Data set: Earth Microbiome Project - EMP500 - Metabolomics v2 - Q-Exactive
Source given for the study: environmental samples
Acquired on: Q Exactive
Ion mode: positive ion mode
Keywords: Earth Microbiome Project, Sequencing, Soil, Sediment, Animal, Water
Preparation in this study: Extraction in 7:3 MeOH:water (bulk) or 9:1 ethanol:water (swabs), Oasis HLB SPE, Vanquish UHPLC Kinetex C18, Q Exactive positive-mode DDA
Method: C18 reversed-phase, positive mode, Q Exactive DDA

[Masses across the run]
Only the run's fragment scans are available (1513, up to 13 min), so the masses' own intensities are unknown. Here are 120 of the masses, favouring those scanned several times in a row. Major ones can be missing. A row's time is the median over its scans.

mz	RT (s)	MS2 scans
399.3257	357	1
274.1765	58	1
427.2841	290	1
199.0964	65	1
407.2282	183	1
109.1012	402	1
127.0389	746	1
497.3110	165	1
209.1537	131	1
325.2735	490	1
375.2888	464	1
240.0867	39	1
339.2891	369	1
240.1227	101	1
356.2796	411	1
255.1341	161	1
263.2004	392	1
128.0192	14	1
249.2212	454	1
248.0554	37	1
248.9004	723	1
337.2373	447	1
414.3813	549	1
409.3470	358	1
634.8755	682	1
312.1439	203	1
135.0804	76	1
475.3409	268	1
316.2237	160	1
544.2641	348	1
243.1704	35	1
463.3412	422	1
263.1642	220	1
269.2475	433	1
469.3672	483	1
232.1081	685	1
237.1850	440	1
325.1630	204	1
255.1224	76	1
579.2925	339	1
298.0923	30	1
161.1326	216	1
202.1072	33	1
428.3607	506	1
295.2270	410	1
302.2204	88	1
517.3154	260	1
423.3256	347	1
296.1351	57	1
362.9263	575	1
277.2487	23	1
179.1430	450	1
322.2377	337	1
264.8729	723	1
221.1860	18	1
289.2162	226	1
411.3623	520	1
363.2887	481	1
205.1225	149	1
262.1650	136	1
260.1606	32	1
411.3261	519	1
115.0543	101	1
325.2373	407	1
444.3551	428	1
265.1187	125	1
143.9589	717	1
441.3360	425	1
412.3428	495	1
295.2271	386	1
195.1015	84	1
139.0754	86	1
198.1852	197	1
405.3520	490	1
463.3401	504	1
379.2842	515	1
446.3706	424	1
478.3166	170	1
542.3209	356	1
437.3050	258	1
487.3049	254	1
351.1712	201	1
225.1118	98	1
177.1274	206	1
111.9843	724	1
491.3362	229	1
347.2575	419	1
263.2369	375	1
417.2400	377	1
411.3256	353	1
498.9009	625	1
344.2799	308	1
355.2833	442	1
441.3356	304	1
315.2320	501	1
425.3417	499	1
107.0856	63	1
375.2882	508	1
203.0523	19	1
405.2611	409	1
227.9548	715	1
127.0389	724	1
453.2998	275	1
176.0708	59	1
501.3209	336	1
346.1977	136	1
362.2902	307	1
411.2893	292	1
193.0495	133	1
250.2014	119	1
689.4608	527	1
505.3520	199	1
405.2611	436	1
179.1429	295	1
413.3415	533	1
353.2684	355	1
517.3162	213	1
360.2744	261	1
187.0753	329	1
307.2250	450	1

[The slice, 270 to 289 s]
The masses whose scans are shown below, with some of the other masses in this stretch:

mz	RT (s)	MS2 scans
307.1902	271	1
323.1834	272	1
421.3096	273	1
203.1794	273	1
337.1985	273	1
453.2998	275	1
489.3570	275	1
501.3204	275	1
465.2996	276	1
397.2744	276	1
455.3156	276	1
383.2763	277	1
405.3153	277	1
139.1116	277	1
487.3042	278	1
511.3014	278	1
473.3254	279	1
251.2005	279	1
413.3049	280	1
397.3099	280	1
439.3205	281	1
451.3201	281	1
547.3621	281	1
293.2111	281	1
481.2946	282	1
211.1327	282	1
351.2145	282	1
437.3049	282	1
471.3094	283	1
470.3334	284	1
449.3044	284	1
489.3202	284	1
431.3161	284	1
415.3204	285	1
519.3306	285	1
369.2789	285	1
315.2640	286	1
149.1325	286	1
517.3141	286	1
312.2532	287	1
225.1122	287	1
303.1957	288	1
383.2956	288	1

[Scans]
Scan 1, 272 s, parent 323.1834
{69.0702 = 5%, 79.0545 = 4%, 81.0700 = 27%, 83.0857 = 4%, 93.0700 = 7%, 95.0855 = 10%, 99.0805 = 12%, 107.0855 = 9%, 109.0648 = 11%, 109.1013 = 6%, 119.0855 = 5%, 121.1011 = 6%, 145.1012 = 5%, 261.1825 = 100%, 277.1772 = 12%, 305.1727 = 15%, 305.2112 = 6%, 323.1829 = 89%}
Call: Mass differences fit H2O to 305.1727, CH2O2 to 277.1772. Small ions: 109.1013 C8H13+, 109.0648 C7H9O+, 107.0855 C8H11+, 99.0805 C6H11O+, 95.0855 C7H11+, 93.0700 C7H9+, 81.0700 C6H9+, 69.0702 C5H9+. Ranked ion formulas (unconfirmed): C16H28NaO5+ 0.29. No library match.

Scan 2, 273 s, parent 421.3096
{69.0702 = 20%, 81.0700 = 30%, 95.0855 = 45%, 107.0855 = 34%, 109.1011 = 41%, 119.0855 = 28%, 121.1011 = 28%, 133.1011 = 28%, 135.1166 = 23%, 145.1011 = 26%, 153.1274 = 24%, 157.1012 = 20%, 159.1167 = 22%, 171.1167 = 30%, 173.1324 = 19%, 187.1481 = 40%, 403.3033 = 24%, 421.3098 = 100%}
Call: Ion formula C29H41O2+; adduct and structure open.
Assigned peaks:
- 69.0702 C5H9+
- 81.0700 C6H9+
- 95.0855 C7H11+
- 107.0855 C8H11+
- 109.1011 C8H13+
- 119.0855 C9H11+
- 153.1274 C10H17O+
- 157.1012 C12H13+
- 171.1167 C13H15+
- 173.1324 C13H17+
- 187.1481 C14H19+
- 421.3098 C29H41O2+ (precursor)

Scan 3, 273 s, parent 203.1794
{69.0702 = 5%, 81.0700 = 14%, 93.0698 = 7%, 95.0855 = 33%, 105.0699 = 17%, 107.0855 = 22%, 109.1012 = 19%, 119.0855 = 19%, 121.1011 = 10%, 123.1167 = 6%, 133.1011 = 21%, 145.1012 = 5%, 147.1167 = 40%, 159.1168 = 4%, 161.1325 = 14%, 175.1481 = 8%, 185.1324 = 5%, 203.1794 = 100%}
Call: Ion formula C15H23+; adduct and structure open.
Assigned peaks:
- 69.0702 C5H9+
- 81.0700 C6H9+
- 93.0698 C7H9+
- 95.0855 C7H11+
- 105.0699 C8H9+ (C7H14 lost)
- 107.0855 C8H11+ (C7H12 lost)
- 109.1012 C8H13+ (C7H10 lost)
- 119.0855 C9H11+ (C6H12 lost)
- 175.1481 C13H19+ (C2H4 lost)
- 203.1794 C15H23+ (precursor)

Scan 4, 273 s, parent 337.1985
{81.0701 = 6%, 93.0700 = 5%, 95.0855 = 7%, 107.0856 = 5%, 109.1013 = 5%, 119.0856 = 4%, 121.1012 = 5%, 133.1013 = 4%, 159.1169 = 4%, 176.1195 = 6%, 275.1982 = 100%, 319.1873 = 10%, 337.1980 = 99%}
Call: Ion C17H30NaO5+, likely [M+Na]+ of C17H30O5; structure open.
Assigned peaks:
- 81.0701 C6H9+
- 93.0700 C7H9+
- 95.0855 C7H11+
- 107.0856 C8H11+
- 109.1013 C8H13+
- 119.0856 C9H11+
- 275.1982 C16H28NaO2+ (CH2O3 lost)
- 319.1873 C17H28NaO4+ (H2O lost)
- 337.1980 C17H30NaO5+ (precursor)

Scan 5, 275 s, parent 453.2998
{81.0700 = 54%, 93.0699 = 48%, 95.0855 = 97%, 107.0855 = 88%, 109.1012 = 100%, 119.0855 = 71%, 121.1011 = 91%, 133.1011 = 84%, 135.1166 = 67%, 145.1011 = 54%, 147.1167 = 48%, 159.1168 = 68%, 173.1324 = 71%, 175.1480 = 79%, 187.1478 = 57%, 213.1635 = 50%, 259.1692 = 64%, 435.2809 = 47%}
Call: Ion formula probably C29H41O4+.
Assigned peaks:
- 81.0700 C6H9+
- 93.0699 C7H9+
- 95.0855 C7H11+
- 107.0855 C8H11+
- 109.1012 C8H13+
- 119.0855 C9H11+
- 173.1324 C13H17+
- 175.1480 C13H19+
- 187.1478 C14H19+
- 213.1635 C16H21+
- 259.1692 C17H23O2+

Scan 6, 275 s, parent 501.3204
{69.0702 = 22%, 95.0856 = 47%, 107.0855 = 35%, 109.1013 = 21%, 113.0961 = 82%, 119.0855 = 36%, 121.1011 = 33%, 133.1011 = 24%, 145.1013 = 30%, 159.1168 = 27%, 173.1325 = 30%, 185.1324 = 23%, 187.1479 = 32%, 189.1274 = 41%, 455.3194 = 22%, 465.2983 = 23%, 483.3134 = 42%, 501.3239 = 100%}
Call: Ion formula C30H45O6+; adduct and structure open.
Assigned peaks:
- 69.0702 C5H9+
- 95.0856 C7H11+
- 107.0855 C8H11+
- 109.1013 C8H13+
- 113.0961 C7H13O+
- 119.0855 C9H11+
- 173.1325 C13H17+
- 185.1324 C14H17+
- 187.1479 C14H19+
- 189.1274 C13H17O+
- 501.3239 C30H45O6+ (precursor)
Candidates for C30H44O6 [M+H]+, with the chance of each:
- C=C(C)CCC(=O)C(C)(O)C1C(O)CC2(C)C3CC=C4C(CC(O)C(=O)C4(C)C)C3(C)C(=O)CC12C (in silico) 0.11
- other 0.89

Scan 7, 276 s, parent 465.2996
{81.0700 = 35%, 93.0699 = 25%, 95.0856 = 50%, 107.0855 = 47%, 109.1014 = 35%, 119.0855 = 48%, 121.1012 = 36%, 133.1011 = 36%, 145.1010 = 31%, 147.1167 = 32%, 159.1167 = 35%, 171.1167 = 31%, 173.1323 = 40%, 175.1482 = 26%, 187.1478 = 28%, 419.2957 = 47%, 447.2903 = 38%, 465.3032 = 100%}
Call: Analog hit: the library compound | CC1(C(=O)O)CCC2(C)CCC3(C)C(=C2C1)CC(=O)C1C2(C)CCC(=O)C(C)(C)C2CCC13C | [M+H]+ | delta -4.0313 | -H4. So [M+H]+ of C30H40O4. Likely change: four fewer hydrogens (two more double bonds or rings). The scaffold is a hypothesis.
Assigned peaks:
- 81.0700 C6H9+
- 93.0699 C7H9+
- 95.0856 C7H11+
- 107.0855 C8H11+
- 109.1014 C8H13+
- 119.0855 C9H11+
- 171.1167 C13H15+
- 173.1323 C13H17+
- 175.1482 C13H19+
- 187.1478 C14H19+
- 419.2957 C29H39O2+ (CH2O2 lost)
- 447.2903 C30H39O3+ (H2O lost)
- 465.3032 C30H41O4+ (precursor)

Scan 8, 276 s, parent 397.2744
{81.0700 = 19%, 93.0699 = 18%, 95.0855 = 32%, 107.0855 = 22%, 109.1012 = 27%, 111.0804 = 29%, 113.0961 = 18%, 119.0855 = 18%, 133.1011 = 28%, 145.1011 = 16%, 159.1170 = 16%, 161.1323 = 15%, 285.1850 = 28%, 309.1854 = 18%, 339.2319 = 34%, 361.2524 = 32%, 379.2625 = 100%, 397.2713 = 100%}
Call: Ion formula probably C26H37O3+.
Assigned peaks:
- 81.0700 C6H9+
- 93.0699 C7H9+
- 95.0855 C7H11+
- 107.0855 C8H11+
- 109.1012 C8H13+
- 111.0804 C7H11O+
- 113.0961 C7H13O+
- 119.0855 C9H11+
- 285.1850 C19H25O2+
- 309.1854 C21H25O2+ (C5H12O lost)
- 339.2319 C23H31O2+ (C3H6O lost)
- 361.2524 C26H33O+ (2 H2O lost)
- 379.2625 C26H35O2+ (H2O lost)
- 397.2713 C26H37O3+ (precursor)

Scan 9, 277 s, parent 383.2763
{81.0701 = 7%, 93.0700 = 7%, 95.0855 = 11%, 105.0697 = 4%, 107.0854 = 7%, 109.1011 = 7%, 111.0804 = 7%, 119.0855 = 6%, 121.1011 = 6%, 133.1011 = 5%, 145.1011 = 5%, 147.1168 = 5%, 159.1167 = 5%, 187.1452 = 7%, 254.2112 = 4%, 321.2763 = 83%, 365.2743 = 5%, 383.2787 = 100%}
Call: Small ions: 119.0855 C9H11+, 111.0804 C7H11O+, 109.1011 C8H13+, 107.0854 C8H11+, 95.0855 C7H11+, 93.0700 C7H9+, 81.0701 C6H9+. No confident formula. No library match.

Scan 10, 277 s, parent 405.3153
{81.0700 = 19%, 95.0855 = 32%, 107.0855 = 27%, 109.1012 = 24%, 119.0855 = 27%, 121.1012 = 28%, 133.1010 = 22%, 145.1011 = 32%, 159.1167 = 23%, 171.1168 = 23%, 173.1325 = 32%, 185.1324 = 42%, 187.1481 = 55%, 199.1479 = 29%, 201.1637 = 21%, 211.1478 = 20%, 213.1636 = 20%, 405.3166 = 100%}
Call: Ion formula C29H41O+; adduct and structure open.
Assigned peaks:
- 81.0700 C6H9+
- 95.0855 C7H11+
- 107.0855 C8H11+
- 109.1012 C8H13+
- 119.0855 C9H11+
- 171.1168 C13H15+
- 173.1325 C13H17+
- 185.1324 C14H17+
- 187.1481 C14H19+
- 199.1479 C15H19+
- 201.1637 C15H21+
- 211.1478 C16H19+
- 213.1636 C16H21+
- 405.3166 C29H41O+ (precursor)

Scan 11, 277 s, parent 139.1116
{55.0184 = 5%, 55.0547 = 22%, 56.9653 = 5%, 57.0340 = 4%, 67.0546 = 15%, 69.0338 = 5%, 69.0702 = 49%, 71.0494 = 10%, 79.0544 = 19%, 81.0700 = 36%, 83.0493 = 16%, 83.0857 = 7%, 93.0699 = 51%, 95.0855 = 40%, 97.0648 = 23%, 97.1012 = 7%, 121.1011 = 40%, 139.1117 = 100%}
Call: Level 3: related to the [M+H]+ ion of Perillaldehyde, C=C(C)C1CC=C(C=O)CC1, with -C (-12.0000 Da). Formula C9H14O, [M+H]+.
Assigned peaks:
- 55.0184 C3H3O+ (C6H12 lost)
- 55.0547 C4H7+ (C5H8O lost)
- 57.0340 C3H5O+ (C6H10 lost)
- 67.0546 C5H7+ (C4H8O lost)
- 69.0338 C4H5O+ (C5H10 lost)
- 69.0702 C5H9+ (C4H6O lost)
- 71.0494 C4H7O+ (C5H8 lost)
- 79.0544 C6H7+ (C3H8O lost)
- 81.0700 C6H9+ (C3H6O lost)
- 83.0493 C5H7O+ (C4H8 lost)
- 83.0857 C6H11+ (C3H4O lost)
- 93.0699 C7H9+ (C2H6O lost)
- 95.0855 C7H11+ (C2H4O lost)
- 97.0648 C6H9O+ (C3H6 lost)
- 97.1012 C7H13+ (C2H2O lost)
- 139.1117 C9H15O+ (precursor)

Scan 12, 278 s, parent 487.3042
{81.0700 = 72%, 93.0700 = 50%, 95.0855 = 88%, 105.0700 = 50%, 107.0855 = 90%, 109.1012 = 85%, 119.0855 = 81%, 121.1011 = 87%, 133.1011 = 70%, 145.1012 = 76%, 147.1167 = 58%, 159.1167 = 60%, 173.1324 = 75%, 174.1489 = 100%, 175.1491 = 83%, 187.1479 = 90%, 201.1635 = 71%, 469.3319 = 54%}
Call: Ion formula C29H43O6+; adduct and structure open.
Assigned peaks:
- 81.0700 C6H9+
- 93.0700 C7H9+
- 95.0855 C7H11+
- 105.0700 C8H9+
- 107.0855 C8H11+
- 109.1012 C8H13+
- 119.0855 C9H11+
- 173.1324 C13H17+
- 187.1479 C14H19+
- 201.1635 C15H21+

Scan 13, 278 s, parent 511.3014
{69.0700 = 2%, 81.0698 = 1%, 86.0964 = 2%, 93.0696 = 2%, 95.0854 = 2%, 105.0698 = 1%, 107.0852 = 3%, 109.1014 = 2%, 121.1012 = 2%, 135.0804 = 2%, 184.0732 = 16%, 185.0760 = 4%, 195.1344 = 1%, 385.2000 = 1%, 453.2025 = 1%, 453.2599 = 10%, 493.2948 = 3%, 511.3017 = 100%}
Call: Ranked ion formulas (unconfirmed): C26H43N2O8+ 0.53. Under C26H43N2O8+: fragment formulas: 453.2599 C23H37N2O7+, 385.2000 C23H29O5+, 195.1344 C7H19N2O4+, 135.0804 C9H11O+, 109.1014 C8H13+, 107.0852 C8H11+, 105.0698 C8H9+, 95.0854 C7H11+, 93.0696 C7H9+, 86.0964 C5H12N+, 81.0698 C6H9+, 69.0700 C5H9+. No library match.

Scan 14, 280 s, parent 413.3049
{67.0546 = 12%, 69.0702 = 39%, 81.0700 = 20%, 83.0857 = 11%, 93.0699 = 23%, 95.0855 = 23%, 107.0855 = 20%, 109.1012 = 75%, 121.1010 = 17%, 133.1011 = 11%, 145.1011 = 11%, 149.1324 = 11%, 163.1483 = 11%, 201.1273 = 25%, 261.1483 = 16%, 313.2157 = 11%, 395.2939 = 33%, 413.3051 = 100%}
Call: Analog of Ergosterol peroxide (CC(C)C(C)C=CC(C)C1CCC2C1(C)CCC1C23C=CC2(CC(O)CCC12C)OO3); mass difference -16.0313, -CH4. Ion C27H41O3+, neutral C27H40O3. Treat the relationship as a lead only.
Assigned peaks:
- 67.0546 C5H7+
- 69.0702 C5H9+
- 81.0700 C6H9+
- 83.0857 C6H11+
- 93.0699 C7H9+
- 95.0855 C7H11+
- 107.0855 C8H11+
- 109.1012 C8H13+
- 149.1324 C11H17+
- 163.1483 C12H19+
- 395.2939 C27H39O2+ (H2O lost)
- 413.3051 C27H41O3+ (precursor)

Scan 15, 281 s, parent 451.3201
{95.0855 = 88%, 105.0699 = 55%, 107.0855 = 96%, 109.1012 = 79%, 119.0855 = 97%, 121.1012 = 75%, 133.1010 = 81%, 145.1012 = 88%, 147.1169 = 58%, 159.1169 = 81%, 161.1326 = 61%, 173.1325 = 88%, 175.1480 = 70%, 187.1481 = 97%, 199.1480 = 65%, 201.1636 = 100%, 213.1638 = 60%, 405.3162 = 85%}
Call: [M+H]+ of C30H42O3. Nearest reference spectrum Dysolenticin B, CC(C)=CC1C=C(C2CCC3(C)C4=CCC5C(C)(C)C(=O)CCC5(C)C4CCC23C)C(=O)O1; the fit is partial, so an isomer is as likely.
Assigned peaks:
- 107.0855 C8H11+
- 119.0855 C9H11+
- 173.1325 C13H17+
- 175.1480 C13H19+
- 187.1481 C14H19+
- 199.1480 C15H19+
- 201.1636 C15H21+
- 213.1638 C16H21+
- 405.3162 C29H41O+ (CH2O2 lost)

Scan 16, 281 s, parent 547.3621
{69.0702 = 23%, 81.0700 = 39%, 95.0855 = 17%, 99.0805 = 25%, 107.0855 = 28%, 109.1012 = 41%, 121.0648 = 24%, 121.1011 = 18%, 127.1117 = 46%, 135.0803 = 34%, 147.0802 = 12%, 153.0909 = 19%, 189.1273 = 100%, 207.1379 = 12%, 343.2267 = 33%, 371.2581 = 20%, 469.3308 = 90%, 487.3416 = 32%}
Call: Ion formula probably C32H51O7+.
Assigned peaks:
- 69.0702 C5H9+
- 81.0700 C6H9+
- 95.0855 C7H11+
- 99.0805 C6H11O+
- 107.0855 C8H11+
- 109.1012 C8H13+
- 121.0648 C8H9O+
- 127.1117 C8H15O+
- 135.0803 C9H11O+
- 147.0802 C10H11O+
- 153.0909 C9H13O2+
- 189.1273 C13H17O+
- 207.1379 C13H19O2+
- 343.2267 C22H31O3+
- 371.2581 C24H35O3+
- 469.3308 C30H45O4+ (C2H6O3 lost)
- 487.3416 C30H47O5+ (C2H4O2 lost)

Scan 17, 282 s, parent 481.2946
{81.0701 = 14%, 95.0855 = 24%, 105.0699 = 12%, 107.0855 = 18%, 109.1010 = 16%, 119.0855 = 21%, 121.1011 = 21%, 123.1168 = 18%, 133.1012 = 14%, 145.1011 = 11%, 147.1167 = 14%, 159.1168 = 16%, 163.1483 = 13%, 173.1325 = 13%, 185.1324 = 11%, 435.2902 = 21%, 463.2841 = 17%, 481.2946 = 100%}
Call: Ion formula probably C30H41O5+.
Assigned peaks:
- 81.0701 C6H9+
- 95.0855 C7H11+
- 105.0699 C8H9+
- 107.0855 C8H11+
- 109.1010 C8H13+
- 119.0855 C9H11+
- 163.1483 C12H19+
- 173.1325 C13H17+
- 185.1324 C14H17+
- 435.2902 C29H39O3+ (CH2O2 lost)
- 463.2841 C30H39O4+ (H2O lost)
- 481.2946 C30H41O5+ (precursor)

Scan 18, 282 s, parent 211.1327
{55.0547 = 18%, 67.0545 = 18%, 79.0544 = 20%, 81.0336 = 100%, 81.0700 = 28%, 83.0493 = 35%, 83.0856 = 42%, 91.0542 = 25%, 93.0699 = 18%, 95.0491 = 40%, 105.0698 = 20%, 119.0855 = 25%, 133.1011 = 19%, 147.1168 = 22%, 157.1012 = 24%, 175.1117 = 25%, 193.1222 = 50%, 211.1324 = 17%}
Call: Ion formula C12H19O3+; adduct and structure open.
Assigned peaks:
- 55.0547 C4H7+
- 67.0545 C5H7+
- 79.0544 C6H7+
- 81.0336 C5H5O+
- 81.0700 C6H9+
- 83.0493 C5H7O+
- 83.0856 C6H11+
- 91.0542 C7H7+
- 93.0699 C7H9+
- 95.0491 C6H7O+
- 105.0698 C8H9+
- 119.0855 C9H11+ (C3H8O3 lost)
- 157.1012 C12H13+ (3 H2O lost)
- 175.1117 C12H15O+ (2 H2O lost)
- 193.1222 C12H17O2+ (H2O lost)
- 211.1324 C12H19O3+ (precursor)

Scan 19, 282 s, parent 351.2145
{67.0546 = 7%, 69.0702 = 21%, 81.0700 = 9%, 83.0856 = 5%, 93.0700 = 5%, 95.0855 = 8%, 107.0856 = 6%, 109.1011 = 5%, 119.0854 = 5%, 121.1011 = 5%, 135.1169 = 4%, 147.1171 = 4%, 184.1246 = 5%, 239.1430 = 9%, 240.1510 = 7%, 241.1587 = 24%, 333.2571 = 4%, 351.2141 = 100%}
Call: Small ions: 119.0854 C9H11+, 109.1011 C8H13+, 107.0856 C8H11+, 95.0855 C7H11+, 93.0700 C7H9+, 83.0856 C6H11+, 81.0700 C6H9+, 69.0702 C5H9+, 67.0546 C5H7+. Ranked ion formulas (unconfirmed): C18H32NaO5+ 0.21. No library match.

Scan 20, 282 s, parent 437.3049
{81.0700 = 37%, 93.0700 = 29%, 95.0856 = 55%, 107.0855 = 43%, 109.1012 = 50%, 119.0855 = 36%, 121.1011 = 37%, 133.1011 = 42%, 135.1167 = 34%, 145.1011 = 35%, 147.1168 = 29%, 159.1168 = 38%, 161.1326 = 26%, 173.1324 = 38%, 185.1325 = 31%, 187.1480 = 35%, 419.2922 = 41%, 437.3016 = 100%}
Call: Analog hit: enoxolone | CC1(C(=O)O)CCC2(C)CCC3(C)C(=CC(=O)C4C5(C)CCC(O)C(C)(C)C5CCC43C)C2C1 | [M+H-H2O]+ | delta -16.0313 | -CH4. That gives C29H41O3+. The formula is firmer than the structure.
Assigned peaks:
- 81.0700 C6H9+
- 93.0700 C7H9+
- 95.0856 C7H11+
- 107.0855 C8H11+
- 109.1012 C8H13+
- 119.0855 C9H11+
- 173.1324 C13H17+
- 185.1325 C14H17+
- 187.1480 C14H19+
- 437.3016 C29H41O3+ (precursor)

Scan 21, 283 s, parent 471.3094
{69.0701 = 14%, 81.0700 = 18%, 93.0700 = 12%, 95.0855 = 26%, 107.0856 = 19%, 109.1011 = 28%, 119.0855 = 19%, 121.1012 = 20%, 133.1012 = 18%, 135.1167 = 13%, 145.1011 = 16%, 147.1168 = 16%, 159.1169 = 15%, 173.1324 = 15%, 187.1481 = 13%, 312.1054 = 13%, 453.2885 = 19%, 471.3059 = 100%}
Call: Small ions: 173.1324 C13H17+, 119.0855 C9H11+, 109.1011 C8H13+, 107.0856 C8H11+, 95.0855 C7H11+, 93.0700 C7H9+, 81.0700 C6H9+, 69.0701 C5H9+. Ranked ion formulas (unconfirmed): C29H43O5+ 0.21. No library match.

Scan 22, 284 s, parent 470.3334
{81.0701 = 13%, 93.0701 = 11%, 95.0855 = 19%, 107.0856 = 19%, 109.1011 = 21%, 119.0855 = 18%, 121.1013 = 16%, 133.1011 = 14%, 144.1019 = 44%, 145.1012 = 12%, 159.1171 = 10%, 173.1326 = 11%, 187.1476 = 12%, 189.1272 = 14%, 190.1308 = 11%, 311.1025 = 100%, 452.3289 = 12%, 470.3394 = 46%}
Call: Ion formula probably C30H45O4+. The selected precursor is its M+1 isotope peak.

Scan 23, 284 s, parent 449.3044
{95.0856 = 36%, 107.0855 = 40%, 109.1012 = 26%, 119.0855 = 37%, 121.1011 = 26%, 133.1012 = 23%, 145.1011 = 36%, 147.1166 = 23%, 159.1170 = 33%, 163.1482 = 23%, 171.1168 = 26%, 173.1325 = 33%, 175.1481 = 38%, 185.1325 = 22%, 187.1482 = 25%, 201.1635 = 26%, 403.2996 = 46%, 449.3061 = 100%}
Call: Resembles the [M+H]+ spectrum of Dysolenticin B (CC(C)=CC1C=C(C2CCC3(C)C4=CCC5C(C)(C)C(=O)CCC5(C)C4CCC23C)C(=O)O1, m/z 451.3207); the precursor differs by -H2. Likely C30H40O3, observed as [M+H]+. The link is tentative.
Assigned peaks:
- 107.0855 C8H11+
- 119.0855 C9H11+
- 163.1482 C12H19+
- 171.1168 C13H15+
- 173.1325 C13H17+
- 175.1481 C13H19+
- 185.1325 C14H17+
- 187.1482 C14H19+
- 201.1635 C15H21+
- 403.2996 C29H39O+ (CH2O2 lost)
- 449.3061 C30H41O3+ (precursor)

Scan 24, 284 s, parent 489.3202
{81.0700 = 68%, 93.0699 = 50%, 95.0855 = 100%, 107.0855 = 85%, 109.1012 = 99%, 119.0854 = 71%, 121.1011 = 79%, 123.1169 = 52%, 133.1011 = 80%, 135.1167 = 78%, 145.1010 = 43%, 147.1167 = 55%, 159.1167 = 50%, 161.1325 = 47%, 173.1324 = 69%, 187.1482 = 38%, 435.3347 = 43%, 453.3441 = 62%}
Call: Ion formula probably C29H45O6+. This ion alone may not settle the call.
Assigned peaks:
- 81.0700 C6H9+
- 93.0699 C7H9+
- 95.0855 C7H11+
- 107.0855 C8H11+
- 109.1012 C8H13+
- 119.0854 C9H11+
- 173.1324 C13H17+
- 187.1482 C14H19+

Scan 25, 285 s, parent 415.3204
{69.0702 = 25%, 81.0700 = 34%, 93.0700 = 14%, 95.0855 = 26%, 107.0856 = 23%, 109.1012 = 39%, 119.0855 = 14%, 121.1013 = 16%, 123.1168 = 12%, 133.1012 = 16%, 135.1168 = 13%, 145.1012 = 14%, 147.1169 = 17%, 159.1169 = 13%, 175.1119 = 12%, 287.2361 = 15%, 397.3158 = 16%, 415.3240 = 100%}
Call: Ranked ion formulas (unconfirmed): C27H43O3+ 0.90. Under C27H43O3+: peaks explained: 287.2361 C20H31O+, 175.1119 C12H15O+, 119.0855 C9H11+, 109.1012 C8H13+, 107.0856 C8H11+, 95.0855 C7H11+, 93.0700 C7H9+, 81.0700 C6H9+, 69.0702 C5H9+. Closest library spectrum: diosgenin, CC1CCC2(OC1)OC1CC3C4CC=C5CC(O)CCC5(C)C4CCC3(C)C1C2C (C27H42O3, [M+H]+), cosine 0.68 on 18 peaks; too weak to name it.

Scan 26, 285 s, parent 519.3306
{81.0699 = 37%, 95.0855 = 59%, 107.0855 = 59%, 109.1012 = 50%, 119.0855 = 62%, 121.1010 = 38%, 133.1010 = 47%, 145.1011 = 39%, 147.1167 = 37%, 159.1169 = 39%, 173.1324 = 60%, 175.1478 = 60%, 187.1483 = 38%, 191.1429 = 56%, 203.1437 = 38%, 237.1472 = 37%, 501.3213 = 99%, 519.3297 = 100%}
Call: The ion is best explained as C30H47O7+.
Assigned peaks:
- 81.0699 C6H9+
- 95.0855 C7H11+
- 107.0855 C8H11+
- 109.1012 C8H13+
- 119.0855 C9H11+
- 173.1324 C13H17+
- 175.1478 C13H19+
- 187.1483 C14H19+
- 191.1429 C13H19O+
- 203.1437 C14H19O+
- 501.3213 C30H45O6+ (H2O lost)
- 519.3297 C30H47O7+ (precursor)

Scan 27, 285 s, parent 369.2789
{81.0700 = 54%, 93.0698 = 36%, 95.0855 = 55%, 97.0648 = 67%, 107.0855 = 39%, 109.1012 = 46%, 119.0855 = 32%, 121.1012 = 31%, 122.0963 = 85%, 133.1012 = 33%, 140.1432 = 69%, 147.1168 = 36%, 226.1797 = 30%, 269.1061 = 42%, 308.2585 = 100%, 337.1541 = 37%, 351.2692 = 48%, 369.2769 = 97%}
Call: Ion formula probably C25H37O2+.
Assigned peaks:
- 81.0700 C6H9+
- 93.0698 C7H9+
- 95.0855 C7H11+
- 97.0648 C6H9O+
- 107.0855 C8H11+
- 109.1012 C8H13+
- 119.0855 C9H11+
- 351.2692 C25H35O+ (H2O lost)
- 369.2769 C25H37O2+ (precursor)
Candidates, with the chance of each:
- Variecolin, C=C(C)C1CCC2(C)CCC3(C)CC4C(C)CC(=O)C4C(C=O)=CCC3C12 as [M+H]+ 0.08
- CC(CCCC(=O)O)C1CCC2C3CCC4=CC(=O)CCC4(C)C3CCC12C as [M+H-H2O]+ 0.03
- other 0.89

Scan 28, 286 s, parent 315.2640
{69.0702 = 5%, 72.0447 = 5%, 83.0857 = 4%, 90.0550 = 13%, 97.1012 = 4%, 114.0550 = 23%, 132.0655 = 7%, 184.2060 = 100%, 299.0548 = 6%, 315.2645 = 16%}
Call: Ion formula probably C17H35N2O3+.
Assigned peaks:
- 69.0702 C5H9+
- 72.0447 C3H6NO+
- 83.0857 C6H11+
- 90.0550 C3H8NO2+
- 97.1012 C7H13+
- 114.0550 C5H8NO2+
- 132.0655 C5H10NO3+
- 184.2060 C12H26N+
- 315.2645 C17H35N2O3+ (precursor)

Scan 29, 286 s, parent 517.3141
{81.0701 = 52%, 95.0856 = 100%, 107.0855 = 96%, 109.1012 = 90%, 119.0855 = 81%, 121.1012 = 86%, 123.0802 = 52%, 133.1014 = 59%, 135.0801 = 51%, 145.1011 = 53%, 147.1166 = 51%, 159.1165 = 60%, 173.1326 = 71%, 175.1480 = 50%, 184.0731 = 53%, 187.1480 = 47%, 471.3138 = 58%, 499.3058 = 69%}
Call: C30H45O7+ fits the precursor's mass; [M+H]+ of C30H44O7. Structure not assigned.
Assigned peaks:
- 81.0701 C6H9+
- 95.0856 C7H11+
- 107.0855 C8H11+
- 109.1012 C8H13+
- 119.0855 C9H11+
- 123.0802 C8H11O+
- 135.0801 C9H11O+
- 173.1326 C13H17+
- 175.1480 C13H19+
- 187.1480 C14H19+
- 499.3058 C30H43O6+ (H2O lost)

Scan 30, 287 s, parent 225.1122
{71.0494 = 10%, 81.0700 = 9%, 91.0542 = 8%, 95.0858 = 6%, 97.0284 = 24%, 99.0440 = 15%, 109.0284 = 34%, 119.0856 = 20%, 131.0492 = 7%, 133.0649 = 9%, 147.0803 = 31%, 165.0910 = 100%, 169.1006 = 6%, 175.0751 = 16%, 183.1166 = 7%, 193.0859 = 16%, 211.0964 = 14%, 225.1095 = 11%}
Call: Ion formula C12H17O4+; adduct and structure open.
Assigned peaks:
- 71.0494 C4H7O+
- 81.0700 C6H9+
- 91.0542 C7H7+
- 95.0858 C7H11+
- 97.0284 C5H5O2+
- 99.0440 C5H7O2+
- 109.0284 C6H5O2+
- 119.0856 C9H11+
- 131.0492 C9H7O+
- 133.0649 C9H9O+ (C3H8O3 lost)
- 147.0803 C10H11O+ (C2H6O3 lost)
- 165.0910 C10H13O2+ (C2H4O2 lost)
- 175.0751 C11H11O2+
- 193.0859 C11H13O3+ (CH4O lost)
- 211.0964 C11H15O4+ (CH2 lost)
- 225.1095 C12H17O4+ (precursor)

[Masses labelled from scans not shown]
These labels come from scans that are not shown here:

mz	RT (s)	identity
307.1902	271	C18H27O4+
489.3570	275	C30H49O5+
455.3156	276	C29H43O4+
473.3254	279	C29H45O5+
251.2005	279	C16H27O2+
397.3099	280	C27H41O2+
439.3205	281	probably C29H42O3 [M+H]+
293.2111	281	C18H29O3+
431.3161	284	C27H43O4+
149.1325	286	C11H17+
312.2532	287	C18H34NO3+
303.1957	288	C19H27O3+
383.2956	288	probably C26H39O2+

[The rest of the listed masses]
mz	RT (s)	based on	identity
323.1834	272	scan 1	not assigned
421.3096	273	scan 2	C29H41O2+
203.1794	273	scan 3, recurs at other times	C15H23+ (perhaps background, or a peak's tail)
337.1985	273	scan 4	probably C17H30O5 [M+Na]+
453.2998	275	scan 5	tentatively C29H41O4+
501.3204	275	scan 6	C30H45O6+
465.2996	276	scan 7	probably C30H40O4 [M+H]+
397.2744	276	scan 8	tentatively C26H37O3+
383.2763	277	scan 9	not assigned
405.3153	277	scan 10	C29H41O+
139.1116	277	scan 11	probably C9H14O [M+H]+
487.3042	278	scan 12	C29H43O6+
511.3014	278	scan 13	not assigned
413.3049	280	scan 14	C27H41O3+
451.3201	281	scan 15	tentatively Dysolenticin B or an isomer, C30H42O3 [M+H]+
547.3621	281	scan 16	tentatively C32H51O7+
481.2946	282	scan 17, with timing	probably [M+H-2H2O]+ of the molecule that gives 517.3141 (C30H44O7)
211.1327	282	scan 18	C12H19O3+
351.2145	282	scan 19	not assigned
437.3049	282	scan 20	C29H41O3+
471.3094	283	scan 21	not assigned
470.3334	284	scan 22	perhaps an isotope peak of C30H45O4+
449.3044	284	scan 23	probably C30H40O3 [M+H]+
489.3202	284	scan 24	tentatively C29H45O6+
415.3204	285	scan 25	not assigned
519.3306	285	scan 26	C30H47O7+
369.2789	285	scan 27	tentatively C25H37O2+
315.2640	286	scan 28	tentatively C17H35N2O3+
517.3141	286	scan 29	probably C30H44O7 [M+H]+
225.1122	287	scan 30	C12H17O4+

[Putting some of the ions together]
- At 286 s, 2 masses probably come from one molecule, C30H44O7: 517.3141 [M+H]+ and 481.2946 [M+H-2H2O]+.